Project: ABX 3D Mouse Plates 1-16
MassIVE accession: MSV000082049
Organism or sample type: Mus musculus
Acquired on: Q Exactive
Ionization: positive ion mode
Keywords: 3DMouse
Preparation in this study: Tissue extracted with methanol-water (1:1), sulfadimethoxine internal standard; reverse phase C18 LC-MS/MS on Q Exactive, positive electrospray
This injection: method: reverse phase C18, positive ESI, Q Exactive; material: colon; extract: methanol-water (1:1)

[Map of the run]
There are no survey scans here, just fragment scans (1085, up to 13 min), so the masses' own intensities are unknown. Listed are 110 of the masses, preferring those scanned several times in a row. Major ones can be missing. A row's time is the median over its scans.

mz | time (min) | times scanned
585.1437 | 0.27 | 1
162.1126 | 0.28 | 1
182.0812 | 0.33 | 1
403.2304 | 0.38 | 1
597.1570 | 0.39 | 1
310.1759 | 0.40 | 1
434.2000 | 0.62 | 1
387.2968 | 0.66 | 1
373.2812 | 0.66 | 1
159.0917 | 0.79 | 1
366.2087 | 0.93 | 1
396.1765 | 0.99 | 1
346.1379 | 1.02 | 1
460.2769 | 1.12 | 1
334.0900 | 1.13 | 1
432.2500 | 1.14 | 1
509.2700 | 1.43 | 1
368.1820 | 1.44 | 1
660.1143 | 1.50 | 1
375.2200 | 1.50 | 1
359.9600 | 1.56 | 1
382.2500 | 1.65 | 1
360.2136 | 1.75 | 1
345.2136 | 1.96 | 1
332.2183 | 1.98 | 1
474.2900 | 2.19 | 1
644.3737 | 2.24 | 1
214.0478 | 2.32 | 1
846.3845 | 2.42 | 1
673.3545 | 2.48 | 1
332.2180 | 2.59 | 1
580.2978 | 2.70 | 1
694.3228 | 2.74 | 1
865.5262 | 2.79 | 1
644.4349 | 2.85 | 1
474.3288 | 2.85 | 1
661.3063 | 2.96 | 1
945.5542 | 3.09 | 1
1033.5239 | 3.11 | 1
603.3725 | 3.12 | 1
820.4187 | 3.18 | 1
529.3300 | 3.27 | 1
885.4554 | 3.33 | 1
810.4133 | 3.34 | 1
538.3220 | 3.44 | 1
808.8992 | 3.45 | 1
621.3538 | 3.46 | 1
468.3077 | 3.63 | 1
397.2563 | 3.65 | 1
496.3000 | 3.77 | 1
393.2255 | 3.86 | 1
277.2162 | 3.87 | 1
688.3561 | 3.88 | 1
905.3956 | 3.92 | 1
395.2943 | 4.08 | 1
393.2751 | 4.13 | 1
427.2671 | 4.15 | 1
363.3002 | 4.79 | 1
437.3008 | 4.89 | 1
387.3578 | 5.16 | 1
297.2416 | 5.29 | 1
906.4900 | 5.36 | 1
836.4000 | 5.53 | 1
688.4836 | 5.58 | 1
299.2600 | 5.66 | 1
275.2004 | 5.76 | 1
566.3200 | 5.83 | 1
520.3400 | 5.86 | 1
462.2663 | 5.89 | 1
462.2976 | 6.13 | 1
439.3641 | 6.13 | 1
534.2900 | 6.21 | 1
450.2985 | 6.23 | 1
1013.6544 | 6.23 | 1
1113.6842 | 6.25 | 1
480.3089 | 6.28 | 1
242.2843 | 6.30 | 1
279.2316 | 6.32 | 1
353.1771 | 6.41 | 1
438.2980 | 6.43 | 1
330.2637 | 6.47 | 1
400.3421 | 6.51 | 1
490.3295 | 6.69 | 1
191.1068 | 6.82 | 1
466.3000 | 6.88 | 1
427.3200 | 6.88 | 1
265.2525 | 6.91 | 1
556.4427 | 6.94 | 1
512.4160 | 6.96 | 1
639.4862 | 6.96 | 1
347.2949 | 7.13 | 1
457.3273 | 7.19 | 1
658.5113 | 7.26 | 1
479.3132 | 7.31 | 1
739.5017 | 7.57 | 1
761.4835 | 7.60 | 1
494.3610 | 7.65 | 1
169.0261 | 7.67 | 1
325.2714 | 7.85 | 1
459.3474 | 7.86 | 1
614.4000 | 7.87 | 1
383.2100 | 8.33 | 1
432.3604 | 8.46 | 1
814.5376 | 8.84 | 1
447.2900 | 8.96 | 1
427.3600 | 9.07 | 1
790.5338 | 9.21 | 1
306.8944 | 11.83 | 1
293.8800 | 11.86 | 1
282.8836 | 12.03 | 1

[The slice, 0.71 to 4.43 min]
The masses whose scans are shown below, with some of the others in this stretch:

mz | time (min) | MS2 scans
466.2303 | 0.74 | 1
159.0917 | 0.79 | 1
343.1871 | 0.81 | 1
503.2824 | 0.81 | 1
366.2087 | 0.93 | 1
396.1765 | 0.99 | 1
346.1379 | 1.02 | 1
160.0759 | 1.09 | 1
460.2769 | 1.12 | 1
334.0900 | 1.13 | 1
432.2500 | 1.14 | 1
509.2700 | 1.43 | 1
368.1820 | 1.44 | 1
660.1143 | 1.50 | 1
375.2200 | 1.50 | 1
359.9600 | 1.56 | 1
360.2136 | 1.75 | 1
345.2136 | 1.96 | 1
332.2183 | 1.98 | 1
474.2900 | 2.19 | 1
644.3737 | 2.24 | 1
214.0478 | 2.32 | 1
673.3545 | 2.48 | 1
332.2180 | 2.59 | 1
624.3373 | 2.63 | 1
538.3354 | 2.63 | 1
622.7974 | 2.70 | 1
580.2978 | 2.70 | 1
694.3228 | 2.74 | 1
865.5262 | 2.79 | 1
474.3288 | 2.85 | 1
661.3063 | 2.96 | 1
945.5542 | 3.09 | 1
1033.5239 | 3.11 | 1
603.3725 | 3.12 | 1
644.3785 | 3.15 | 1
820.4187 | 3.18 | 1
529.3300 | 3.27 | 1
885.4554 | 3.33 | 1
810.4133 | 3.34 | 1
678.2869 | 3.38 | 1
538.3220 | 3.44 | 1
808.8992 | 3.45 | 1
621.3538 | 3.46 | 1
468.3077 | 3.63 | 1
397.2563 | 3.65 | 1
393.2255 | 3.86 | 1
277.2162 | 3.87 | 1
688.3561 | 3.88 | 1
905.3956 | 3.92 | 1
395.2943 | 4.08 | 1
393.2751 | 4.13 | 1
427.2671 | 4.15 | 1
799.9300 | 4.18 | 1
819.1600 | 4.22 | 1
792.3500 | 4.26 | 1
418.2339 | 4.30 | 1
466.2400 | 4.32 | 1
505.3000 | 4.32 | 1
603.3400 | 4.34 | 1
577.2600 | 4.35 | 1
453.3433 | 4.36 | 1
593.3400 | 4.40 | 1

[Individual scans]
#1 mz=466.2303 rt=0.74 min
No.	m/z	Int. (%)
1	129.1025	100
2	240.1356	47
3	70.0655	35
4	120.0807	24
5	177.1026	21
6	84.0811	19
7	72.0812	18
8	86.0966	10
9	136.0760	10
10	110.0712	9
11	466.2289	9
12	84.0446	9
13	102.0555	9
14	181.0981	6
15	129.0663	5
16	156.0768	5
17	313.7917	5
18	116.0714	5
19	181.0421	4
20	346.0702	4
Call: Ion formula C21H32N5O7+; adduct and structure open. This ion alone may not settle the call. Estimated probability 0.94.

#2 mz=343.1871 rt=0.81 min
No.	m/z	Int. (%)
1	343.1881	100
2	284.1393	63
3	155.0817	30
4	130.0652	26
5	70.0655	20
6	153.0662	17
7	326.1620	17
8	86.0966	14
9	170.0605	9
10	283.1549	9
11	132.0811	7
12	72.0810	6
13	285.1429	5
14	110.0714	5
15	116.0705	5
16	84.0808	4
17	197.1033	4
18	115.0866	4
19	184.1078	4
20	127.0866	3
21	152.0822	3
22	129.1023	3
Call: Assigned ions: 284.1393 C16H18N3O2+, 155.0817 C7H11N2O2+, 130.0652 C9H8N+, 70.0655 C4H8N+. C17H23N6O2+; most likely C17H22N6O2 as [M+H]+. No structure assigned. Estimated probability 0.92.
Possible structures for C17H22N6O2 [M+H]+ (probability): 0.50 NC(N)=NCCCC1NC(=O)C(Cc2c[nH]c3ccccc23)NC1=O; 0.50 not listed

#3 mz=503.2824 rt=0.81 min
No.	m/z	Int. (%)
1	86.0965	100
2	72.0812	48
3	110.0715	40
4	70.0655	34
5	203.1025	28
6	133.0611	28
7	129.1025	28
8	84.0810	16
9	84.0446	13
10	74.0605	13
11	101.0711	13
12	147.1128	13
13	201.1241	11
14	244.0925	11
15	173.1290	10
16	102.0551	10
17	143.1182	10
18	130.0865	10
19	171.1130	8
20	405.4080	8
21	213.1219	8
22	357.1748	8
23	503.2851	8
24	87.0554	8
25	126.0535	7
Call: Ion formula C21H39N6O8+; adduct and structure open. This ion alone may not settle the call. Estimated probability 0.94.

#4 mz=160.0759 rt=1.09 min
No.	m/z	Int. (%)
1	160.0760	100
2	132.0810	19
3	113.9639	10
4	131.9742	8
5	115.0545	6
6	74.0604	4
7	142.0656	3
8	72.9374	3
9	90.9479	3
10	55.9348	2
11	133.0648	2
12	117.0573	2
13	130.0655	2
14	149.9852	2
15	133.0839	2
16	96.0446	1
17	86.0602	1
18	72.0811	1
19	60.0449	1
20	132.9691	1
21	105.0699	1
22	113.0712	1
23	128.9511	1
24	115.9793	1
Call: Fragment formulas: 142.0656 C10H8N+, 133.0648 C9H9O+, 132.0810 C9H10N+, 115.0545 C9H7+. Ion formula C10H10NO+; adduct and structure open. Estimated probability 0.98.

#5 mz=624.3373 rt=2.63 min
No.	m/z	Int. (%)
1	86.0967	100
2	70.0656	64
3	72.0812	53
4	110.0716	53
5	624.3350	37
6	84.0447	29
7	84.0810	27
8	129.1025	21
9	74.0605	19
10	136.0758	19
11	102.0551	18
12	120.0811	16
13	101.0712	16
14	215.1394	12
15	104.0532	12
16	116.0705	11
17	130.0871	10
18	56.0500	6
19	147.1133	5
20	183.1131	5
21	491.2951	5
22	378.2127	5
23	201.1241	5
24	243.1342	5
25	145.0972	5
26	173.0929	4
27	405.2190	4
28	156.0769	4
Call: Low-mass fragments fit 86.0967 C5H12N+, 84.0810 C5H10N+, 84.0447 C4H6NO+, 72.0812 C4H10N+, 70.0656 C4H8N+. Commonly read as 86.0967 (leucine or isoleucine immonium), 84.0810 (lysine or pipecolate immonium), 84.0447 (glutamate or glutamine fragment), though other structures fit.

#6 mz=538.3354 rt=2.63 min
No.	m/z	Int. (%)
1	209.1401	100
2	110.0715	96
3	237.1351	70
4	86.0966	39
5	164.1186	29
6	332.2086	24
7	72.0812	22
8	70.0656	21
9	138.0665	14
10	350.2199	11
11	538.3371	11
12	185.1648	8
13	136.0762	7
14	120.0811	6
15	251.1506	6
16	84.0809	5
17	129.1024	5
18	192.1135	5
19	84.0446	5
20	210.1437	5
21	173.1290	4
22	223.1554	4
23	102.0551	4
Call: Assigned product ions: 209.1401 C10H17N4O+, 110.0715 C5H8N3+. C25H44N7O6+; most likely C25H43N7O6 as [M+H]+. No structure assigned. Estimated probability 0.96. Likely class: Polypeptides.

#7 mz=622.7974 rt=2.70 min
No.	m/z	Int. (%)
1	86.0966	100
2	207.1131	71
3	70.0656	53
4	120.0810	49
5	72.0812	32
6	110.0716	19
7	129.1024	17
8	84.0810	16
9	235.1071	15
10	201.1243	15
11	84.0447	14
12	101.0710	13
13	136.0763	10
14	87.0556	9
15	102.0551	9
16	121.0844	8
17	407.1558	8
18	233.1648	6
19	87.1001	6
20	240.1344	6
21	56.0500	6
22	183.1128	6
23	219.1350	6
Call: Low-mass fragments fit 120.0810 C8H10N+, 110.0716 C5H8N3+, 86.0966 C5H12N+, 72.0812 C4H10N+, 70.0656 C4H8N+. Commonly read as 120.0810 (phenylalanine immonium), 110.0716 (histidine immonium), 86.0966 (leucine or isoleucine immonium), though other structures fit.

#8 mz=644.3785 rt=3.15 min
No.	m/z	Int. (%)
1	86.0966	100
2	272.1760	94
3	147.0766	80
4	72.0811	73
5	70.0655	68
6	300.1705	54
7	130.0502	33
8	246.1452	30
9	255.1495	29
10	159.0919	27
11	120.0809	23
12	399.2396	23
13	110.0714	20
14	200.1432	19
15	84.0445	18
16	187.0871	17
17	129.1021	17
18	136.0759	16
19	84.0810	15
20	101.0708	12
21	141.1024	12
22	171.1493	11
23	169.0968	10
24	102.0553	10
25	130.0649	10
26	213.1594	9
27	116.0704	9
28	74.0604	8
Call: Low-mass fragments fit 147.0766 C5H11N2O3+, 130.0502 C5H8NO3+, 86.0966 C5H12N+, 72.0811 C4H10N+, 70.0655 C4H8N+. Commonly read as 86.0966 (leucine or isoleucine immonium), 70.0655 (proline immonium), though other structures fit.

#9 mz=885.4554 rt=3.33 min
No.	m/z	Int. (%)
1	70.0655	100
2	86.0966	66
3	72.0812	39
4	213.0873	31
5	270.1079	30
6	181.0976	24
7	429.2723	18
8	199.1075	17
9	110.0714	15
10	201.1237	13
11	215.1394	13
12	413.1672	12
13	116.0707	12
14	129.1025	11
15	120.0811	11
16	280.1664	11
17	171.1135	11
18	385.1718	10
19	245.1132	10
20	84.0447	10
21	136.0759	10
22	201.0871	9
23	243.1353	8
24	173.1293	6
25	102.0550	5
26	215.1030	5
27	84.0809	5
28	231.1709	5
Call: Low-mass fragments fit 116.0707 C5H10NO2+, 110.0714 C5H8N3+, 86.0966 C5H12N+, 72.0812 C4H10N+, 70.0655 C4H8N+. Commonly read as 110.0714 (histidine immonium), 86.0966 (leucine or isoleucine immonium), 70.0655 (proline immonium), though other structures fit.

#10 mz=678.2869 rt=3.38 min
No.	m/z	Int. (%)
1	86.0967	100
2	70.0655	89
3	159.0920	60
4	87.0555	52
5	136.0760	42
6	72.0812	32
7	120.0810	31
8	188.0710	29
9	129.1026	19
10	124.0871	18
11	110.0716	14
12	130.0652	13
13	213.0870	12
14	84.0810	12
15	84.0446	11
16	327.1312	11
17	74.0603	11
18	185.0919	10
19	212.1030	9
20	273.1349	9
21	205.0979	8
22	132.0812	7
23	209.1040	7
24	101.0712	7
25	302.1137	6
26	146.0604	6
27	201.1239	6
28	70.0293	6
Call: Tentative formulas, best first: C32H44N3O13+ 0.13. Low-mass fragments fit 159.0920 C10H11N2+, 136.0760 C8H10NO+, 87.0555 C3H7N2O+, 86.0967 C5H12N+, 70.0655 C4H8N+. Commonly read as 159.0920 (tryptophan immonium), 136.0760 (tyrosine immonium), 86.0967 (leucine or isoleucine immonium), though other structures fit.

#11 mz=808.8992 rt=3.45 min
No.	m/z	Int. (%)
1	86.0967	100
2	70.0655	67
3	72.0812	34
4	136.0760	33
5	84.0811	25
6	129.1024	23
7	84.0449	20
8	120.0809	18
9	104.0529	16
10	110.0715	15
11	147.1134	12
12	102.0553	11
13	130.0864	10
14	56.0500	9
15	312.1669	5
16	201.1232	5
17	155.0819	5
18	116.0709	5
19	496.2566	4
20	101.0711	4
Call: Low-mass fragments fit 136.0760 C8H10NO+, 86.0967 C5H12N+, 84.0811 C5H10N+, 72.0812 C4H10N+, 70.0655 C4H8N+. Commonly read as 136.0760 (tyrosine immonium), 86.0967 (leucine or isoleucine immonium), 84.0811 (lysine or pipecolate immonium), though other structures fit.

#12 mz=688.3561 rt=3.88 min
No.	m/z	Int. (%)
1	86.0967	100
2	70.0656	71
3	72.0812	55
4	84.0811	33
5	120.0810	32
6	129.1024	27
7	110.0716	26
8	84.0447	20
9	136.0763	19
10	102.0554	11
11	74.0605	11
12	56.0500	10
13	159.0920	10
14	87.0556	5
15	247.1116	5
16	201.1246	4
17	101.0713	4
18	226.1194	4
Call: Ion formula probably C32H51N5NaO10+. This ion alone may not settle the call. Estimated probability 0.70.

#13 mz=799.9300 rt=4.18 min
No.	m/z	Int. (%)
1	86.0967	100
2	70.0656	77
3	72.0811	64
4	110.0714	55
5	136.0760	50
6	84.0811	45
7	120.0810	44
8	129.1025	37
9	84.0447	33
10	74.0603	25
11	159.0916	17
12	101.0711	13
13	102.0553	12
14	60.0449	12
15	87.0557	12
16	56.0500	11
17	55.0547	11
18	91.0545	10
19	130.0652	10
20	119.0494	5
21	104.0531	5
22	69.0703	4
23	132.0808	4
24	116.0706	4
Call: Low-mass fragments fit 136.0760 C8H10NO+, 110.0714 C5H8N3+, 86.0967 C5H12N+, 72.0811 C4H10N+, 70.0656 C4H8N+. Commonly read as 136.0760 (tyrosine immonium), 110.0714 (histidine immonium), 86.0967 (leucine or isoleucine immonium), though other structures fit.

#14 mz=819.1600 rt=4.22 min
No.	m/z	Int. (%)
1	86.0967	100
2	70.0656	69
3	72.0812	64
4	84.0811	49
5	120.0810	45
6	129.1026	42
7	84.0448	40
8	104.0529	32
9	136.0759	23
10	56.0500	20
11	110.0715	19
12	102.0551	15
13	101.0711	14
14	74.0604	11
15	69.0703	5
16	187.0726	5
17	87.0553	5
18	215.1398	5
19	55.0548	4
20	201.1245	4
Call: Low-mass fragments fit 120.0810 C8H10N+, 86.0967 C5H12N+, 84.0811 C5H10N+, 72.0812 C4H10N+, 70.0656 C4H8N+. Commonly read as 120.0810 (phenylalanine immonium), 86.0967 (leucine or isoleucine immonium), 84.0811 (lysine or pipecolate immonium), though other structures fit.

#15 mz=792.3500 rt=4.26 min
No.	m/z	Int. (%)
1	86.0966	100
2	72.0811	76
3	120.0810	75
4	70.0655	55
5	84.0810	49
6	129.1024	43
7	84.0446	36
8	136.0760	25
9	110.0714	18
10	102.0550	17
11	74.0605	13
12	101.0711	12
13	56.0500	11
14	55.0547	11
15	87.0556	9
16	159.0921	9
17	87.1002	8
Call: Low-mass fragments fit 120.0810 C8H10N+, 86.0966 C5H12N+, 84.0810 C5H10N+, 72.0811 C4H10N+, 70.0655 C4H8N+. Commonly read as 120.0810 (phenylalanine immonium), 86.0966 (leucine or isoleucine immonium), 84.0810 (lysine or pipecolate immonium), though other structures fit.

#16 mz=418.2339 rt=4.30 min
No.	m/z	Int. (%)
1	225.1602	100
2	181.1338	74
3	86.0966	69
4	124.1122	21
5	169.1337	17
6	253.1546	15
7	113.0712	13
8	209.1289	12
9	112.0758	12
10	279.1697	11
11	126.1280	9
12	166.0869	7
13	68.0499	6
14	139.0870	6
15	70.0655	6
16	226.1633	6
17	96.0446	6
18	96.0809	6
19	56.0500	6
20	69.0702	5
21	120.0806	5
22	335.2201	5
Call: Tentative formulas, best first: C22H32N3O5+ 0.64. The first would be C22H31N3O5 as [M+H]+. Under C22H32N3O5+: assigned product ions: 253.1546 C13H21N2O3+, 225.1602 C12H21N2O2+, 181.1338 C10H17N2O+, 169.1337 C9H17N2O+, 124.1122 C8H14N+, 86.0966 C5H12N+.

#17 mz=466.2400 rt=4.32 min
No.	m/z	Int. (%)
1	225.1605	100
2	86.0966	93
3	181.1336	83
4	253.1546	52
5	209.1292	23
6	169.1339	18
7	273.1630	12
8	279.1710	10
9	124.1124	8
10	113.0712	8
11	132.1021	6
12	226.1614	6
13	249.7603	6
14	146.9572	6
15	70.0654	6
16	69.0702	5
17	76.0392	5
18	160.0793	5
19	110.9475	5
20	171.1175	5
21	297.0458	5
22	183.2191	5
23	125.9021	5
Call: Low-mass fragments fit 169.1339 C9H17N2O+, 132.1021 C6H14NO2+, 124.1124 C8H14N+, 113.0712 C5H9N2O+, 86.0966 C5H12N+. Commonly read as 86.0966 (leucine or isoleucine immonium), though other structures fit.

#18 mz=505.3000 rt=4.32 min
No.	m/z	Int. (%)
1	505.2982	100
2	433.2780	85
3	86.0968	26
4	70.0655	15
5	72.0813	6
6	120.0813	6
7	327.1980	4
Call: Low-mass fragments fit 120.0813 C8H10N+, 86.0968 C5H12N+, 72.0813 C4H10N+, 70.0655 C4H8N+. Commonly read as 86.0968 (leucine or isoleucine immonium), 70.0655 (proline immonium), though other structures fit.

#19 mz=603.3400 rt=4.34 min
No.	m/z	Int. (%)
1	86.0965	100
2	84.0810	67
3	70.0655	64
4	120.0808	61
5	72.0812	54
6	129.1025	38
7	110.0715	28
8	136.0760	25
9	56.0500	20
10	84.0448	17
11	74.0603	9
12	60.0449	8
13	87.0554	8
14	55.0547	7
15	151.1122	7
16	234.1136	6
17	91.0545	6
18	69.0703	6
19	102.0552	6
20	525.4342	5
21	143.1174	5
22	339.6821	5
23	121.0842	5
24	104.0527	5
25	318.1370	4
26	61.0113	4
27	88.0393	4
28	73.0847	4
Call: Low-mass fragments fit 120.0808 C8H10N+, 86.0965 C5H12N+, 84.0810 C5H10N+, 72.0812 C4H10N+, 70.0655 C4H8N+. Commonly read as 120.0808 (phenylalanine immonium), 86.0965 (leucine or isoleucine immonium), 84.0810 (lysine or pipecolate immonium), though other structures fit.

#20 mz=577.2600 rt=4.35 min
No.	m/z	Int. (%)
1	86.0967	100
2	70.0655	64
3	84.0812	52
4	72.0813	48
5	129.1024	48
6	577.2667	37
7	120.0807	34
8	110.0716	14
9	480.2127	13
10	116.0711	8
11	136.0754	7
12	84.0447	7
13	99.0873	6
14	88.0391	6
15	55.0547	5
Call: Tentative formulas, best first: C25H41N2O13+ 0.42. Low-mass fragments fit 129.1024 C6H13N2O+, 86.0967 C5H12N+, 84.0812 C5H10N+, 72.0813 C4H10N+, 70.0655 C4H8N+. Commonly read as 86.0967 (leucine or isoleucine immonium), 84.0812 (lysine or pipecolate immonium), 70.0655 (proline immonium), though other structures fit.

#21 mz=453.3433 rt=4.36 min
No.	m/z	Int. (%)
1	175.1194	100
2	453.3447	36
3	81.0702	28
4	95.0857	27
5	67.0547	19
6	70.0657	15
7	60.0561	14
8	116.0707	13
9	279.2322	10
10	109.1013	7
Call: Ion formula probably C24H45N4O4+. This spectrum alone may not be enough to confirm it. Estimated probability 0.62.

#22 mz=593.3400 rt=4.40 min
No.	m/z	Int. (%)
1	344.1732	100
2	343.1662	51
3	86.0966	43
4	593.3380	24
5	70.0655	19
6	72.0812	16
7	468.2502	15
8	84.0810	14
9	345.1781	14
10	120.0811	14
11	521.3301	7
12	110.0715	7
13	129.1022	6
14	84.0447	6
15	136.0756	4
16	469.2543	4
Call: Low-mass fragments fit 120.0811 C8H10N+, 86.0966 C5H12N+, 84.0810 C5H10N+, 72.0812 C4H10N+, 70.0655 C4H8N+. Commonly read as 86.0966 (leucine or isoleucine immonium), 70.0655 (proline immonium), though other structures fit.

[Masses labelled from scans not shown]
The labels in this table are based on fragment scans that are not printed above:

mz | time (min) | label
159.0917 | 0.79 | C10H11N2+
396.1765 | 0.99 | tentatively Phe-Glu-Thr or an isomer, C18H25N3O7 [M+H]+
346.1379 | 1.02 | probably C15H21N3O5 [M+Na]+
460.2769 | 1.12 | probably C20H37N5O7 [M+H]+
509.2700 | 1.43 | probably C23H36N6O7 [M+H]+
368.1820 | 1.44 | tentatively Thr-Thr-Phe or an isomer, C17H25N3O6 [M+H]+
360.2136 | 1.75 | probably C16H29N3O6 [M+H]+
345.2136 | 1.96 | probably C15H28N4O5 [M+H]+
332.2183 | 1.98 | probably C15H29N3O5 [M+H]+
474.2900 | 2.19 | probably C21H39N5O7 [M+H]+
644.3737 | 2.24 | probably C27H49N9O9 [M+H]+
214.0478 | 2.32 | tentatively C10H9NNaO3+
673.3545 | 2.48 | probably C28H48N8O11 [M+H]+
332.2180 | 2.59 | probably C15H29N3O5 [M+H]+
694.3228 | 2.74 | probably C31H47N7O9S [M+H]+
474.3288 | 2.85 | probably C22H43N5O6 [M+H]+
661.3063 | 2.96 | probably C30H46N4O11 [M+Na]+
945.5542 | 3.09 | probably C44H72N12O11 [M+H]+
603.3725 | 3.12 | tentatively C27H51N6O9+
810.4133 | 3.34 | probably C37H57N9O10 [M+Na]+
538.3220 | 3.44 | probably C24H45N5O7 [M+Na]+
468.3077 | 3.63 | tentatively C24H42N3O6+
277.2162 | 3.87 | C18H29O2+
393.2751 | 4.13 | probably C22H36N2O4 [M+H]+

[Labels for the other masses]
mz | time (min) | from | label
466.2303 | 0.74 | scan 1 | probably C21H32N5O7+
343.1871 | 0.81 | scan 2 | probably C17H22N6O2 [M+H]+
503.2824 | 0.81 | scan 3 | probably C21H39N6O8+
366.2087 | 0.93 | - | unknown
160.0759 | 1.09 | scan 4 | C10H10NO+
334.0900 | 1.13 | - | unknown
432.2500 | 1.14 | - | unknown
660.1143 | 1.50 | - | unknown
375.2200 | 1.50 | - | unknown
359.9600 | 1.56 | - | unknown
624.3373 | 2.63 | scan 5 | unknown
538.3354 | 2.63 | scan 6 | probably C25H43N7O6 [M+H]+
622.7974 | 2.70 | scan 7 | unknown
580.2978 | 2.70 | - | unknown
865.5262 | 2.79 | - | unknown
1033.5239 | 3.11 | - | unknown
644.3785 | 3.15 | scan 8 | unknown
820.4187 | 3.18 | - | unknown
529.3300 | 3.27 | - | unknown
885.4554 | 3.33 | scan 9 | unknown
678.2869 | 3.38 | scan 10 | unknown
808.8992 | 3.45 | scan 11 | unknown
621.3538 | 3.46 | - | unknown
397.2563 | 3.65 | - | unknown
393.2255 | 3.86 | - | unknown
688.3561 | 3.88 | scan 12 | tentatively C32H51N5NaO10+
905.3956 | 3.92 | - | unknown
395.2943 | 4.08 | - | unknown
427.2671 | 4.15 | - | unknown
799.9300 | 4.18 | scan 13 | unknown
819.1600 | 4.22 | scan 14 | unknown
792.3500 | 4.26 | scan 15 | unknown
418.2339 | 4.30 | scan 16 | unknown
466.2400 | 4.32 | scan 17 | unknown
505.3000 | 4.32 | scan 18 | unknown
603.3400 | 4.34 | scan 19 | unknown
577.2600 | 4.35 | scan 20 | unknown
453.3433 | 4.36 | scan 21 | tentatively C24H45N4O4+
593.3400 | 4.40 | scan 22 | unknown